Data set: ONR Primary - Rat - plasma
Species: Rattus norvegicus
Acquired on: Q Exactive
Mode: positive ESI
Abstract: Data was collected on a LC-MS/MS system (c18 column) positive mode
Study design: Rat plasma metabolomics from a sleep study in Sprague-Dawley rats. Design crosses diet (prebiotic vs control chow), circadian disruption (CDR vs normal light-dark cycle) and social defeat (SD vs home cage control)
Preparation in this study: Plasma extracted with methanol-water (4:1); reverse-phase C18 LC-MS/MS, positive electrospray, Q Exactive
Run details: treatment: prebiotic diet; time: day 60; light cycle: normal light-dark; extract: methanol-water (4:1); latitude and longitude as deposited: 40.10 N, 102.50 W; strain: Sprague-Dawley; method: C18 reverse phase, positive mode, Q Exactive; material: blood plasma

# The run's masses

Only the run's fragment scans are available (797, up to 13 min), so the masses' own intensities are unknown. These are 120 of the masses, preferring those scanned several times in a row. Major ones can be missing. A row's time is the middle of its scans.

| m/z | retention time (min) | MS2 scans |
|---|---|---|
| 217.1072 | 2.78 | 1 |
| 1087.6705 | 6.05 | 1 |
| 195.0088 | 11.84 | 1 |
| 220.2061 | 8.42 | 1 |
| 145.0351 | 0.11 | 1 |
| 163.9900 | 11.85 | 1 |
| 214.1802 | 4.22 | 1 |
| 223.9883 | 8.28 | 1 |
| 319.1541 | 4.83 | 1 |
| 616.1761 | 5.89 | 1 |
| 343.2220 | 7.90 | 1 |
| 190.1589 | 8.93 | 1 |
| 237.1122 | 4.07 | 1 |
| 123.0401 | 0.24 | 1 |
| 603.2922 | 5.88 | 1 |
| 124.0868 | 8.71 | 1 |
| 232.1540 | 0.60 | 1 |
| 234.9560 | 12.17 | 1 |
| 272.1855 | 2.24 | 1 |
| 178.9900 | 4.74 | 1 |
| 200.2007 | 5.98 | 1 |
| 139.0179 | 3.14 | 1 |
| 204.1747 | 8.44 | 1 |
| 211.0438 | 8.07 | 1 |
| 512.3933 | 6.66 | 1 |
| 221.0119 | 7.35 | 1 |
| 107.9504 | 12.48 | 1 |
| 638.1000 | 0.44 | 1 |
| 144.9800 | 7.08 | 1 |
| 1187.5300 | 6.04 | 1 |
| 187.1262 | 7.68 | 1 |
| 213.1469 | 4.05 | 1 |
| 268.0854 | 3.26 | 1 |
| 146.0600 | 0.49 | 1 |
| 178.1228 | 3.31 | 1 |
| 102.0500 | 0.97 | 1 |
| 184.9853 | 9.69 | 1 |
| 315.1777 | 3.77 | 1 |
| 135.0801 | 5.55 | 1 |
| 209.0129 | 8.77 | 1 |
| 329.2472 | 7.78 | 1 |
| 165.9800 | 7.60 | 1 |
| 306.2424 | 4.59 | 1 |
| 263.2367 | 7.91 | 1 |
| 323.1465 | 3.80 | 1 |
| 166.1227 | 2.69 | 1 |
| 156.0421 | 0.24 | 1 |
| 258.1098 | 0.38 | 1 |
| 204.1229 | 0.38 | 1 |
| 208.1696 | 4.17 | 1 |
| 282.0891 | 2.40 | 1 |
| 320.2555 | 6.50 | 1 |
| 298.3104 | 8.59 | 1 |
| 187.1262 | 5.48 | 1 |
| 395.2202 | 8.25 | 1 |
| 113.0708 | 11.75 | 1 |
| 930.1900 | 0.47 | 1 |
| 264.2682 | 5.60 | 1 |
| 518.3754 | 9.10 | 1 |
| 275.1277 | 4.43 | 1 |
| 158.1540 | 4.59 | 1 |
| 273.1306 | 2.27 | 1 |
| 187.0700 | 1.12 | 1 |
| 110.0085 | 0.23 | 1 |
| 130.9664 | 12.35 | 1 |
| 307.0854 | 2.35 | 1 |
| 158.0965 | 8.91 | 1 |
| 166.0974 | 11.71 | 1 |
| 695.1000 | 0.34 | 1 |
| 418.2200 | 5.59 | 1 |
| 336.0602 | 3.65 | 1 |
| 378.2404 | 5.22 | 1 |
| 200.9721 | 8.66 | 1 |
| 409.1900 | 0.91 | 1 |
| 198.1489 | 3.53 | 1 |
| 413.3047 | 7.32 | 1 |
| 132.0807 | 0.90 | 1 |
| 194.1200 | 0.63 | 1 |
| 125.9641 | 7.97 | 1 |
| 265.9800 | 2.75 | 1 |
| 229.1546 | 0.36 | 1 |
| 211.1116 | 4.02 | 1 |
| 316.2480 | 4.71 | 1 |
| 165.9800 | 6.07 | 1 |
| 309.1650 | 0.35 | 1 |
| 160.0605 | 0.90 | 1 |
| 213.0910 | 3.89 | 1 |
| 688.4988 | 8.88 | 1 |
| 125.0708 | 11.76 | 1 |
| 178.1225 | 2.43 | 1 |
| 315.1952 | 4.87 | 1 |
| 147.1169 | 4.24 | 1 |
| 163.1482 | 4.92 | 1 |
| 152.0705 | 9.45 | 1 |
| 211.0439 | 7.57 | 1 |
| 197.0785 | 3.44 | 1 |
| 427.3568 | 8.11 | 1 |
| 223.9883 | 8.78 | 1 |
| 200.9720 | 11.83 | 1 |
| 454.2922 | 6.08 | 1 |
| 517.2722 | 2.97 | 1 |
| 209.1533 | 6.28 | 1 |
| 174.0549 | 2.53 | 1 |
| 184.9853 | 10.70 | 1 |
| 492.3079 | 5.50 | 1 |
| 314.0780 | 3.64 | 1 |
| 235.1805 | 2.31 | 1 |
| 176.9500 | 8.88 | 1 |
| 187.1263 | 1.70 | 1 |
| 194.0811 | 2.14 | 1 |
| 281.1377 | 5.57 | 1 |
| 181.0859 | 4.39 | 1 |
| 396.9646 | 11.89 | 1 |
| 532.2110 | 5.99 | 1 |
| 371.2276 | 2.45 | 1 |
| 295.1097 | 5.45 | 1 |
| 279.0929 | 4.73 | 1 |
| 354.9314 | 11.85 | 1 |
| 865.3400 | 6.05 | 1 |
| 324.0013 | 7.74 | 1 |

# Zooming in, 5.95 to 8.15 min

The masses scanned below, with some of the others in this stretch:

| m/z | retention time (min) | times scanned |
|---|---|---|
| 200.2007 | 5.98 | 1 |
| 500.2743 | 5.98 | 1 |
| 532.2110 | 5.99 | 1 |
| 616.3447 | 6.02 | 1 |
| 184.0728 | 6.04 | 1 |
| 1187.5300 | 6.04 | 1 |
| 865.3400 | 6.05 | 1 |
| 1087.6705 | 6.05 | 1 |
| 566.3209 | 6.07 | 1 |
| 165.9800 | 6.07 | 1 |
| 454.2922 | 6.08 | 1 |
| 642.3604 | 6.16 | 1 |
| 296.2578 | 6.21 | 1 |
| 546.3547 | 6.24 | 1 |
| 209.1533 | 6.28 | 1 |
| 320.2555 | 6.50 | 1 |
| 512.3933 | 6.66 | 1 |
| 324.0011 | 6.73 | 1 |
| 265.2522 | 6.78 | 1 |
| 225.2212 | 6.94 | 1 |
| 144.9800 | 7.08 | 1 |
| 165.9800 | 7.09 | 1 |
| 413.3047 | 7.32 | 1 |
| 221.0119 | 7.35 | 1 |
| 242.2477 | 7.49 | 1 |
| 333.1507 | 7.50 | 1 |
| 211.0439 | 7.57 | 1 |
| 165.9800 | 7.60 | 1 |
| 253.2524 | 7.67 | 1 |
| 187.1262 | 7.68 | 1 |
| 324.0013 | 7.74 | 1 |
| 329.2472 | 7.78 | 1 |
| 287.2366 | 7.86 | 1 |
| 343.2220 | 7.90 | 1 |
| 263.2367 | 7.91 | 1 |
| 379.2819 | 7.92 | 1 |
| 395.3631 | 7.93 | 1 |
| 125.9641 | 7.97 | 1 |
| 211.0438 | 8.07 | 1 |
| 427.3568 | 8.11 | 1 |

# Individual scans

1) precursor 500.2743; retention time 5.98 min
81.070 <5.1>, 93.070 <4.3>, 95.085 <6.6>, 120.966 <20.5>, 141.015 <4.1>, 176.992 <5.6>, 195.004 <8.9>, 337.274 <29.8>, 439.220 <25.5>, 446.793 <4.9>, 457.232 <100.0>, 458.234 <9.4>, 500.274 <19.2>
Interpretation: A weak lead: LPE 18:2, C23H44NO7P, [M+Na]+.
Peaks: 500.274 precursor; 457.232 C21H39NaO7P+; 337.274 C21H37O3+; 195.004 C3H9NaO6P+; 176.992 C3H7NaO5P+; 141.015 C4H6NaO4+; 95.085 C7H11+; 93.070 C7H9+; 81.070 C6H9+

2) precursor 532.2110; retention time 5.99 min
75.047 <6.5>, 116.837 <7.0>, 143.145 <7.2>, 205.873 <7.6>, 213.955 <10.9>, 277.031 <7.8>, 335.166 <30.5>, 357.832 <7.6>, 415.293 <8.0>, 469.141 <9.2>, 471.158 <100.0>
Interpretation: Tentative formulas, best first: C26H34N3O7S+, score 0.21.

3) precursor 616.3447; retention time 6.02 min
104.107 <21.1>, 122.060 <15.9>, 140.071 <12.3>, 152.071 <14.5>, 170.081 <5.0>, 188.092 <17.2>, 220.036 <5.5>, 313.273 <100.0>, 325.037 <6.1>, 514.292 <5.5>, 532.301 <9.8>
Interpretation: C27H55NO12P+; most likely C27H54NO12P as [M+H]+. No structure assigned. Class: Glycerophospholipids.
Peaks: 514.292 C26H45NO7P+; 313.273 C19H37O3+; 220.036 C7H11NO5P+; 188.092 C8H14NO4+; 170.081 C8H12NO3+; 152.071 C8H10NO2+; 140.071 C7H10NO2+; 122.060 C7H8NO+; 104.107 C5H14NO+
Ranked candidates for C27H54NO12P [M+H]+: CCCCCCCCCCCCCCCC(=O)OCC(O)COP(=O)(O)OCCNCC1(O)OCC(O)C(O)C1O: 0.41; CCCCCCCCCCCCCCCC(=O)OC(CO)COP(=O)(O)OCCNCC1(O)OCC(O)C(O)C1O: 0.13; other: 0.46

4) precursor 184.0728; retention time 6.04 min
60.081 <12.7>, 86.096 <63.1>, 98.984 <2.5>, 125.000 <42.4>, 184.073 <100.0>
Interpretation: The ion is C5H15NO4P+.
Peaks: 184.073 precursor; 125.000 C2H6O4P+; 98.984 H4O4P+; 86.096 C5H12N+; 60.081 C3H10N+

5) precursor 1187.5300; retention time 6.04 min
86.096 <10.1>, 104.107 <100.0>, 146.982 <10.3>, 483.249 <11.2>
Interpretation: Fragments with one fitting formula: 104.107 C5H14NO+, 86.096 C5H12N+.

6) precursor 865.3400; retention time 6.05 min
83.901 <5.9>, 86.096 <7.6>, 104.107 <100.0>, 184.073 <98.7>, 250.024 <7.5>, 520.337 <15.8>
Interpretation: Fragments with one fitting formula: 104.107 C5H14NO+, 86.096 C5H12N+.

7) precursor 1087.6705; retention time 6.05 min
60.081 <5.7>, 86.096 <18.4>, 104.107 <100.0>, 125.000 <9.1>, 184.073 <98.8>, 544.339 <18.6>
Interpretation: Ion formula probably C56H101N2O14P2+.
Peaks: 184.073 C5H15NO4P+; 125.000 C2H6O4P+; 104.107 C5H14NO+; 86.096 C5H12N+; 60.081 C3H10N+

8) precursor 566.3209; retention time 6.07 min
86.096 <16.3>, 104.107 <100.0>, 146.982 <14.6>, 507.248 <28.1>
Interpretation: A weak lead: LPC 20:4, C28H50NO7P, [M+Na]+.
Peaks: 507.248 C25H41NaO7P+; 146.982 C2H5NaO4P+; 104.107 C5H14NO+; 86.096 C5H12N+

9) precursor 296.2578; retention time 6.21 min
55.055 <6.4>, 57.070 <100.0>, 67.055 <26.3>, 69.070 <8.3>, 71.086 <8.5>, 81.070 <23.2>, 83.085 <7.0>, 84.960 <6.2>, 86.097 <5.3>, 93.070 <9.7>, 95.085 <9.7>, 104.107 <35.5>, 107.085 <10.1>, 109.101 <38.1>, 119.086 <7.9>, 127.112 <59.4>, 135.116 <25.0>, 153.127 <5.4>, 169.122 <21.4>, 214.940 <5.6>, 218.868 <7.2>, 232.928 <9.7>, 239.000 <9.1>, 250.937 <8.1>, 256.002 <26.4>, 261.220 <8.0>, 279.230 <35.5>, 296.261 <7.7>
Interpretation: The ion is C18H34NO2+.
Peaks: 296.261 precursor; 169.122 C10H17O2+; 153.127 C10H17O+; 135.116 C10H15+; 127.112 C8H15O+; 119.086 C9H11+; 109.101 C8H13+; 107.085 C8H11+; 104.107 C5H14NO+; 95.085 C7H11+; 93.070 C7H9+; 86.097 C5H12N+; 83.085 C6H11+; 81.070 C6H9+; 71.086 C5H11+; 69.070 C5H9+; 67.055 C5H7+; 57.070 C4H9+; 55.055 C4H7+

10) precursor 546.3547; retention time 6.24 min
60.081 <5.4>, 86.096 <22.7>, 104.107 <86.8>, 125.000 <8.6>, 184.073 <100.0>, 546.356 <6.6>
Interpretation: LPC 20:3, C28H52NO7P, [M+H]+; lysophosphatidylcholine by its class-specific fragments.
Peaks: 546.356 precursor; 184.073 C5H15NO4P+; 125.000 C2H6O4P+; 104.107 C5H14NO+; 86.096 C5H12N+; 60.081 C3H10N+

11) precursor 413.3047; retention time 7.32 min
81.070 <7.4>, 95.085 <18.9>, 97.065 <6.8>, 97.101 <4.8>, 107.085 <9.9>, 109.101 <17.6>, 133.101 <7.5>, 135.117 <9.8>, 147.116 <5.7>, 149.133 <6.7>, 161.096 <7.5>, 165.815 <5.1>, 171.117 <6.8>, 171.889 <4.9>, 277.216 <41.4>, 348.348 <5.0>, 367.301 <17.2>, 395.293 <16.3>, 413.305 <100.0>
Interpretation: The ion is C27H41O3+. Class: Steroids and steroid derivatives.
Peaks: 413.305 precursor; 395.293 C27H39O2+; 277.216 C18H29O2+; 171.117 C13H15+; 161.096 C11H13O+; 149.133 C11H17+; 135.117 C10H15+; 133.101 C10H13+; 109.101 C8H13+; 107.085 C8H11+; 97.101 C7H13+; 97.065 C6H9O+; 95.085 C7H11+; 81.070 C6H9+

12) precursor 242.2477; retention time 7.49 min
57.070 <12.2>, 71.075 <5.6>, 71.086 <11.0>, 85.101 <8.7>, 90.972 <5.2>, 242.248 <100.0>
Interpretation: The ion is C15H32NO+.
Peaks: 242.248 precursor; 85.101 C6H13+; 71.086 C5H11+; 57.070 C4H9+

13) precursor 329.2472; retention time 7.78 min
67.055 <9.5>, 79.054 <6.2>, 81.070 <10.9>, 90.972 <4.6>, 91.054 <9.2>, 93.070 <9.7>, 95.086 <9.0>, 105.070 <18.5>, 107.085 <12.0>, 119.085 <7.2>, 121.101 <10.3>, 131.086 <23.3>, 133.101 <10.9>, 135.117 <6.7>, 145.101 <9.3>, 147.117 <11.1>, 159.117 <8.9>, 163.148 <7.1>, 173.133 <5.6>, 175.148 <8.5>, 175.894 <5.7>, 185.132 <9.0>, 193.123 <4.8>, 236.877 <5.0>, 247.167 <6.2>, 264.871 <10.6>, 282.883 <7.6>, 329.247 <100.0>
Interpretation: The ion is C22H33O2+.
Peaks: 329.247 precursor; 193.123 C12H17O2+; 185.132 C14H17+; 175.148 C13H19+; 173.133 C13H17+; 163.148 C12H19+; 159.117 C12H15+; 147.117 C11H15+; 145.101 C11H13+; 135.117 C10H15+; 133.101 C10H13+; 131.086 C10H11+; 121.101 C9H13+; 119.085 C9H11+; 107.085 C8H11+; 105.070 C8H9+; 95.086 C7H11+; 93.070 C7H9+; 91.054 C7H7+; 81.070 C6H9+; 79.054 C6H7+; 67.055 C5H7+

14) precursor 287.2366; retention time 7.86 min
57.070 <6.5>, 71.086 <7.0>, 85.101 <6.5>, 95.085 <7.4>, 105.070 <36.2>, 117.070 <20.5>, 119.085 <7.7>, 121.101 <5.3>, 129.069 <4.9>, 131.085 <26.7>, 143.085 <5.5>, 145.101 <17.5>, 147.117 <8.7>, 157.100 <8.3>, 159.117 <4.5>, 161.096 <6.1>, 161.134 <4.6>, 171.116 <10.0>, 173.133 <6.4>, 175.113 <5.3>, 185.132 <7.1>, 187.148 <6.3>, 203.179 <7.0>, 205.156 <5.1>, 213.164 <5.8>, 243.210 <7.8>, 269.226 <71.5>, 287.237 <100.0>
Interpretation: The ion is C20H31O+.
Peaks: 287.237 precursor; 269.226 C20H29+; 243.210 C18H27+; 213.164 C16H21+; 203.179 C15H23+; 187.148 C14H19+; 185.132 C14H17+; 175.113 C12H15O+; 173.133 C13H17+; 171.116 C13H15+; 161.096 C11H13O+; 159.117 C12H15+; 157.100 C12H13+; 147.117 C11H15+; 145.101 C11H13+; 143.085 C11H11+; 131.085 C10H11+; 129.069 C10H9+; 121.101 C9H13+; 119.085 C9H11+; 117.070 C9H9+; 105.070 C8H9+; 95.085 C7H11+; 85.101 C6H13+; 71.086 C5H11+; 57.070 C4H9+

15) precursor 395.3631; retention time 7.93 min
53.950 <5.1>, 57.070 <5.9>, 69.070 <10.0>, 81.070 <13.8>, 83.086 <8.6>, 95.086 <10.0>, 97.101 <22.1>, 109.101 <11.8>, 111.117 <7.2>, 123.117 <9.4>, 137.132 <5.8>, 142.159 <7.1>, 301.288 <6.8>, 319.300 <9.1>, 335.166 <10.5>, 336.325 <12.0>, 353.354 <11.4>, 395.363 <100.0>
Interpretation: The ion is C24H47N2O2+.
Peaks: 395.363 precursor; 353.354 C22H45N2O+; 336.325 C22H42NO+; 319.300 C22H39O+; 301.288 C22H37+; 142.159 C9H20N+; 137.132 C10H17+; 123.117 C9H15+; 111.117 C8H15+; 109.101 C8H13+; 97.101 C7H13+; 95.086 C7H11+; 83.086 C6H11+; 81.070 C6H9+; 69.070 C5H9+; 57.070 C4H9+

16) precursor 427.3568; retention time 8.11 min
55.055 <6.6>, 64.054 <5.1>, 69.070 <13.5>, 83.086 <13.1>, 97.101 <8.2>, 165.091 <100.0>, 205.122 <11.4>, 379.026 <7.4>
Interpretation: The ion is C29H47O2+. Class: Prenol lipids.
Peaks: 205.122 C13H17O2+; 165.091 C10H13O2+; 97.101 C7H13+; 83.086 C6H11+; 69.070 C5H9+; 55.055 C4H7+

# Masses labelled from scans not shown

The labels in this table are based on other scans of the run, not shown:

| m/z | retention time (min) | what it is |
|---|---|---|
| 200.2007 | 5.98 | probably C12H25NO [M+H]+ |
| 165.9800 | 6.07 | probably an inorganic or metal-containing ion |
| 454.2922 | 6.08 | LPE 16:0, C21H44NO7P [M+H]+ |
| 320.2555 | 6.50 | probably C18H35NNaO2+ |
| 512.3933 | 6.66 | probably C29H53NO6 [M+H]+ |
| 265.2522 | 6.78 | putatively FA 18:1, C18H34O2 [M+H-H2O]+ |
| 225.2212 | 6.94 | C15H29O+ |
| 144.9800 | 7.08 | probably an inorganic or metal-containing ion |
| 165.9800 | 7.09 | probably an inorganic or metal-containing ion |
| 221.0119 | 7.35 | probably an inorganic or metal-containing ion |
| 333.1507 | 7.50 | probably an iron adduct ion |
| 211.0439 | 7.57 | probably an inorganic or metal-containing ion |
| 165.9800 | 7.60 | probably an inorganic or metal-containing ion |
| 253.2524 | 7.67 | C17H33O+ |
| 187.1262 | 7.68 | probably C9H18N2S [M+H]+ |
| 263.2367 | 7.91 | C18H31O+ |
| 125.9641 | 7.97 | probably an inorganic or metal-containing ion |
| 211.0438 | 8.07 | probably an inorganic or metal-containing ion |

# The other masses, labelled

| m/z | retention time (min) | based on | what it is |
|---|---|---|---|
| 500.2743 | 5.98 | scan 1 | tentatively LPE 18:2, C23H44NO7P [M+Na]+ |
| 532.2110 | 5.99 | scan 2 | unassigned |
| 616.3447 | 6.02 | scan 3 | probably C27H54NO12P [M+H]+ |
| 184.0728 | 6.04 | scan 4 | C5H15NO4P+ |
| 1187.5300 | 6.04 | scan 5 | unassigned |
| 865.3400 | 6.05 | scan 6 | unassigned |
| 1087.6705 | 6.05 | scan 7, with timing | probably [2M+H]+ of the molecule that gives 566.3209 (tentatively LPC 20:4) |
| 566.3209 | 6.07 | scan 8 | tentatively LPC 20:4, C28H50NO7P [M+Na]+ |
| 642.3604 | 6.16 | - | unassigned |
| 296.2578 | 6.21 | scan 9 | C18H34NO2+ |
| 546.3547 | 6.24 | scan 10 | LPC 20:3, C28H52NO7P [M+H]+ |
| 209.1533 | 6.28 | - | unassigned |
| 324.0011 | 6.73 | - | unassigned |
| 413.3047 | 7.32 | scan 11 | C27H41O3+ |
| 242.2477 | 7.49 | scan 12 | C15H32NO+ |
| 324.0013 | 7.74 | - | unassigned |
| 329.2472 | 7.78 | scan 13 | C22H33O2+ |
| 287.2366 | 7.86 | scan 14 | C20H31O+ |
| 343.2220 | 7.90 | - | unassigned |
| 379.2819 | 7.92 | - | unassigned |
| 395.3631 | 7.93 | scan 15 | C24H47N2O2+ |
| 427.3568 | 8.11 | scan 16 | C29H47O2+ |

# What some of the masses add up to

- At 6.07 min, 2 masses probably come from one molecule, tentatively LPC 20:4 (C28H50NO7P): 566.3209 [M+Na]+ and 1087.6705 [2M+H]+.